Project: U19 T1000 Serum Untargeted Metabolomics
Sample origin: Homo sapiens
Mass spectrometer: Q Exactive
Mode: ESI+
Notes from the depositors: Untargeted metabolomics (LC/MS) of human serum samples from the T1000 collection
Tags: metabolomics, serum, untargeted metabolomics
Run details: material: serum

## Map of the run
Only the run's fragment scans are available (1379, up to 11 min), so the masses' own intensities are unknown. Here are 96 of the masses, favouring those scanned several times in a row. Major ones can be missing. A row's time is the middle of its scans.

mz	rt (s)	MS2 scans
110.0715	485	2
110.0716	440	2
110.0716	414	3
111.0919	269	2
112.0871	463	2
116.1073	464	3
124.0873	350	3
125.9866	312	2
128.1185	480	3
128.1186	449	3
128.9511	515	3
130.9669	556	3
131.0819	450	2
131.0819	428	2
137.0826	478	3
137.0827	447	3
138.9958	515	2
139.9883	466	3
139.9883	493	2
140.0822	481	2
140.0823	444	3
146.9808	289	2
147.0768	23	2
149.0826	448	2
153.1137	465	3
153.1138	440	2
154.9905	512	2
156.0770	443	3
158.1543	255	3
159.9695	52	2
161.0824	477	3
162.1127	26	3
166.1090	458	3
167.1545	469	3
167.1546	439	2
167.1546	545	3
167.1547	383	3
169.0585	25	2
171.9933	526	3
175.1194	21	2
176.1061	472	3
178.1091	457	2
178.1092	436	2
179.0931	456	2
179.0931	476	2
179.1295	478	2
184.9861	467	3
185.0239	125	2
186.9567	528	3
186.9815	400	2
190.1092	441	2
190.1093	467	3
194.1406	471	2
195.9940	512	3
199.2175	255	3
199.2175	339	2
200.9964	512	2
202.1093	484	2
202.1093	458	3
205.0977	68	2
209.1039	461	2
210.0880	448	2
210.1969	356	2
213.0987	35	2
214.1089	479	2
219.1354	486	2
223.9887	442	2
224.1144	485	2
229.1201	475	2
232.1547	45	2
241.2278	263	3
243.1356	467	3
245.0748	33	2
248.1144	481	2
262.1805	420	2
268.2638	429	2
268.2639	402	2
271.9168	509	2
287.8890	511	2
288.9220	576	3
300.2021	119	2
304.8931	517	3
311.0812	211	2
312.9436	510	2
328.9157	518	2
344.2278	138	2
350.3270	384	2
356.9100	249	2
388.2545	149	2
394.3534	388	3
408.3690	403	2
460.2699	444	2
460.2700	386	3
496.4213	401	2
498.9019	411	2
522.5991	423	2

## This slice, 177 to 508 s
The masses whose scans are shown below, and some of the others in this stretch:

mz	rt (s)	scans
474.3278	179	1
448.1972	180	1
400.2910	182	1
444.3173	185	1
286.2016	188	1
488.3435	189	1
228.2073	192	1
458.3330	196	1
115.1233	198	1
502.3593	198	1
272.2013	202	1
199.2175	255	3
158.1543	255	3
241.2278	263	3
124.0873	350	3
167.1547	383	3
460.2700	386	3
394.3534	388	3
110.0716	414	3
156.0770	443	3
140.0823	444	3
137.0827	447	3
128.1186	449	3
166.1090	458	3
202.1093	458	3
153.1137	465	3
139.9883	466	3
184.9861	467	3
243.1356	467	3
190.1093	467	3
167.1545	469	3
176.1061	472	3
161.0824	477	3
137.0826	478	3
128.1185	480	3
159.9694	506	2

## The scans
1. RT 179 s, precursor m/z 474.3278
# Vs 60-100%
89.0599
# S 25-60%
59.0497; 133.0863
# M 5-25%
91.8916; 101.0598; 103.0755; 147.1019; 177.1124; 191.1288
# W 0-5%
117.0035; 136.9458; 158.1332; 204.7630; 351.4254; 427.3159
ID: Ion C21H48NO10+, likely [M+NH4]+ of C21H44O10; structure open. Confidence 0.96. Likely class: Organooxygen compounds.
Peak assignments: 191.1288 C9H19O4+; 177.1124 C8H17O4+; 147.1019 C7H15O3+; 133.0863 C6H13O3+; 103.0755 C5H11O2+; 101.0598 C5H9O2+; 89.0599 C4H9O2+; 59.0497 C3H7O+
Possible structures for C21H44O10 [M+NH4]+ (probability): CCOCCOCCOCCOCCOCCOCCOCCOCCOCCOC 12%; not listed 88%

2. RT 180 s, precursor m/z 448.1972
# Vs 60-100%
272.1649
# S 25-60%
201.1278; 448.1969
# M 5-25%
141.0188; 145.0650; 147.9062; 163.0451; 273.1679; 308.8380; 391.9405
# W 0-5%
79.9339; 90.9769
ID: Ion C23H30NO8+, likely [M+H]+ of C23H29NO8; structure open. Confidence 0.85.
Peak assignments: 448.1969 C23H30NO8+ precursor; 272.1649 C17H22NO2+; 201.1278 C14H17O+; 145.0650 C10H9O+; 141.0188 C6H5O4+

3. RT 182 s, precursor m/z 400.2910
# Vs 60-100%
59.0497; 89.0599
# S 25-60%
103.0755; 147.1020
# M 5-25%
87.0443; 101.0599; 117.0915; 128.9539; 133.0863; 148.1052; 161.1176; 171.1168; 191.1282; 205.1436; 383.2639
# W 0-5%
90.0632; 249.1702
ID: Ion C18H42NO8+, likely [M+NH4]+ of C18H38O8; structure open. Confidence 0.98. Likely class: Organooxygen compounds.
Peak assignments: 383.2639 C18H39O8+ loss of NH3; 205.1436 C10H21O4+; 191.1282 C9H19O4+; 171.1168 C13H15+; 161.1176 C8H17O3+; 147.1020 C7H15O3+; 133.0863 C6H13O3+; 117.0915 C6H13O2+; 103.0755 C5H11O2+; 101.0599 C5H9O2+; 89.0599 C4H9O2+; 87.0443 C4H7O2+; 59.0497 C3H7O+

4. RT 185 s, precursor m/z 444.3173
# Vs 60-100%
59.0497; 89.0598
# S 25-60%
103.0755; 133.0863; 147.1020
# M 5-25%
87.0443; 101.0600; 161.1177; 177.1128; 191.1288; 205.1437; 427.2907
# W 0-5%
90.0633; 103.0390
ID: Ion C20H46NO9+, likely [M+NH4]+ of C20H42O9; structure open. Confidence 0.98. Likely class: Organooxygen compounds.
Peak assignments: 427.2907 C20H43O9+ loss of NH3; 205.1437 C10H21O4+; 191.1288 C9H19O4+; 177.1128 C8H17O4+; 161.1177 C8H17O3+; 147.1020 C7H15O3+; 133.0863 C6H13O3+; 103.0755 C5H11O2+; 103.0390 C4H7O3+; 101.0600 C5H9O2+; 89.0598 C4H9O2+; 87.0443 C4H7O2+; 59.0497 C3H7O+

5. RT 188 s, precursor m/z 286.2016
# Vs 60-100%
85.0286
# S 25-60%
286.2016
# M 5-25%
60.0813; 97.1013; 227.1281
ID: Composition C15H28NO4+; not identified further. Confidence 1.00. Likely class: Fatty Acyls.
Peak assignments: 286.2016 C15H28NO4+ precursor; 227.1281 C12H19O4+ loss of C3H9N; 97.1013 C7H13+; 85.0286 C4H5O2+; 60.0813 C3H10N+

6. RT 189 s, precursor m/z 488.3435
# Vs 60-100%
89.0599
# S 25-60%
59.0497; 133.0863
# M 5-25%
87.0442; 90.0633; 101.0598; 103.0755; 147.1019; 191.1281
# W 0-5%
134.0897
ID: Ion C22H50NO10+, likely [M+NH4]+ of C22H46O10; structure open. Confidence 0.98. Likely class: Organooxygen compounds.
Peak assignments: 191.1281 C9H19O4+; 147.1019 C7H15O3+; 133.0863 C6H13O3+; 103.0755 C5H11O2+; 101.0598 C5H9O2+; 89.0599 C4H9O2+; 87.0442 C4H7O2+; 59.0497 C3H7O+
Possible structures for C22H46O10 [M+NH4]+ (probability): CCCOCCOCCOCCOCCOCCOCCOCCOCCOCCOC 28%; COCCOCCOCCOCCOCCOCCOCCOCCOCCOC(C)C 11%; not listed 61%

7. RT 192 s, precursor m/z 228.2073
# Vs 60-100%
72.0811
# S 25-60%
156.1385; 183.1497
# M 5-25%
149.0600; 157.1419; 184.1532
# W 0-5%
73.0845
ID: Composition C12H26N3O+; not identified further. Confidence 0.92.
Peak assignments: 183.1497 C10H19N2O+ loss of C2H7N; 156.1385 C9H18NO+ loss of C3H8N2; 72.0811 C4H10N+

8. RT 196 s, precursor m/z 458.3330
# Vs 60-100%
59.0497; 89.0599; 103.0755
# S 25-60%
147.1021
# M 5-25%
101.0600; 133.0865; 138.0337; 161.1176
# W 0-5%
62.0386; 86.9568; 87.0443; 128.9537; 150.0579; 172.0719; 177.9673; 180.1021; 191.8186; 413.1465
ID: Ion C21H48NO9+, likely [M+NH4]+ of C21H44O9; structure open. Confidence 0.96.
Peak assignments: 180.1021 C10H14NO2+; 161.1176 C8H17O3+; 147.1021 C7H15O3+; 133.0865 C6H13O3+; 103.0755 C5H11O2+; 101.0600 C5H9O2+; 89.0599 C4H9O2+; 87.0443 C4H7O2+; 59.0497 C3H7O+
Possible structures for C21H44O9 [M+NH4]+ (probability): CCCCOCCOCCOCCOCCOCCOCCOCCOCCOC 17%; not listed 83%

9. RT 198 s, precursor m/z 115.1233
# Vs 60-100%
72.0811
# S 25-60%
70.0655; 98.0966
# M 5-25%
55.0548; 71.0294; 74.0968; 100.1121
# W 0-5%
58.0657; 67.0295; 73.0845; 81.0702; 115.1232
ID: Ion C6H15N2+, likely [M+H]+ of C6H14N2; structure open. Confidence 0.93.
Peak assignments: 115.1232 C6H15N2+ precursor; 98.0966 C6H12N+ loss of NH3; 74.0968 C4H12N+ loss of C2H3N; 72.0811 C4H10N+ loss of C2H5N; 70.0655 C4H8N+ loss of C2H7N; 58.0657 C3H8N+ loss of C3H7N; 55.0548 C4H7+ loss of C2H8N2
Possible structures for C6H14N2 [M+H]+ (probability): 2-(butylideneamino)ethanamine, CCCC=NCCN 12%; 2,3-dimethylpiperazine, CC1NCCNC1C 3%; not listed 85%

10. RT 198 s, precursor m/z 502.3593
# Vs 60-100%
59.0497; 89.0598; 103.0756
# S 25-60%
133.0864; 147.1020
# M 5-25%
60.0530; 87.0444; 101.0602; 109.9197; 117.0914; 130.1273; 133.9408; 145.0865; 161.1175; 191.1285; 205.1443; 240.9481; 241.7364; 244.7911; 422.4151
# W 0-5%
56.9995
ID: Ion C23H52NO10+, likely [M+NH4]+ of C23H48O10; structure open. Confidence 0.95. Likely class: Organooxygen compounds.
Peak assignments: 205.1443 C10H21O4+; 191.1285 C9H19O4+; 161.1175 C8H17O3+; 147.1020 C7H15O3+; 145.0865 C7H13O3+; 133.0864 C6H13O3+; 117.0914 C6H13O2+; 103.0756 C5H11O2+; 101.0602 C5H9O2+; 89.0598 C4H9O2+; 87.0444 C4H7O2+; 59.0497 C3H7O+
Possible structures for C23H48O10 [M+NH4]+ (probability): CCCCOCCOCCOCCOCCOCCOCCOCCOCCOCCOC 20%; not listed 80%

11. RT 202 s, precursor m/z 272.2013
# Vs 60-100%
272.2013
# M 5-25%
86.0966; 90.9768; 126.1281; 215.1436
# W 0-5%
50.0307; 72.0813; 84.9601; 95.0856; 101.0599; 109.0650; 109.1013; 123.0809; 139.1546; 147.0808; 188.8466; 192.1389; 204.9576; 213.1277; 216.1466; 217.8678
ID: Ion formula probably C18H26NO+. Confidence 0.76.
Peak assignments: 272.2013 C18H26NO+ precursor; 215.1436 C15H19O+ loss of C3H7N; 213.1277 C15H17O+ loss of C3H9N; 192.1389 C12H18NO+ loss of C6H8; 147.0808 C10H11O+; 126.1281 C8H16N+; 123.0809 C8H11O+; 109.1013 C8H13+; 109.0650 C7H9O+; 95.0856 C7H11+; 86.0966 C5H12N+; 72.0813 C4H10N+

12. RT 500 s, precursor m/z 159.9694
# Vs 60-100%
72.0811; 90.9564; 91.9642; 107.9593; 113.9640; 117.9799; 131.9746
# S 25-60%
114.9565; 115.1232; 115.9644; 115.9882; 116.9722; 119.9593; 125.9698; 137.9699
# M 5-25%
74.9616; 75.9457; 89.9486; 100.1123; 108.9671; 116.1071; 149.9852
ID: Likely inorganic or metal-containing ion. Confidence 0.80.

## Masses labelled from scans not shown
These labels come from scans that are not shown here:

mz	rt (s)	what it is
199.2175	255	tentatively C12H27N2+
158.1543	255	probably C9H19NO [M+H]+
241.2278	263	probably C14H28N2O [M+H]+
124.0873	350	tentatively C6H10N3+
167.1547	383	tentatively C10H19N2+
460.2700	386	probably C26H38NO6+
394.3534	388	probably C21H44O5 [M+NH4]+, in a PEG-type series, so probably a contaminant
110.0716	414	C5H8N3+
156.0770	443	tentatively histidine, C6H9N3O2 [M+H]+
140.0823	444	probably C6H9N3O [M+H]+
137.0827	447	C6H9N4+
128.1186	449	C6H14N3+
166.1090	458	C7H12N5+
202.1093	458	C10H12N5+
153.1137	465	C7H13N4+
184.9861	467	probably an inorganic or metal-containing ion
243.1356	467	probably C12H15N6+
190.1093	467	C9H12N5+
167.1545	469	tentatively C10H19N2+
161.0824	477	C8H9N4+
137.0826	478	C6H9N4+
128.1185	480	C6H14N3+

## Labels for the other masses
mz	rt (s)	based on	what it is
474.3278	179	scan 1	probably C21H44O10 [M+NH4]+
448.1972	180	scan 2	probably C23H29NO8 [M+H]+
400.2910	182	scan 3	probably C18H38O8 [M+NH4]+
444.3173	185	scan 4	probably C20H42O9 [M+NH4]+
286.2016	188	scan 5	C15H28NO4+
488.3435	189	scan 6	probably C22H46O10 [M+NH4]+
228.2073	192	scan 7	C12H26N3O+
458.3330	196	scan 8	probably C21H44O9 [M+NH4]+, in a PEG-type series, so probably a contaminant
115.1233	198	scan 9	probably C6H14N2 [M+H]+
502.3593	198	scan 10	probably C23H48O10 [M+NH4]+, in a PEG-type series, so probably a contaminant
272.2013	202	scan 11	tentatively C18H26NO+
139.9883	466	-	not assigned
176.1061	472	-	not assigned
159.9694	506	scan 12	probably an inorganic or metal-containing ion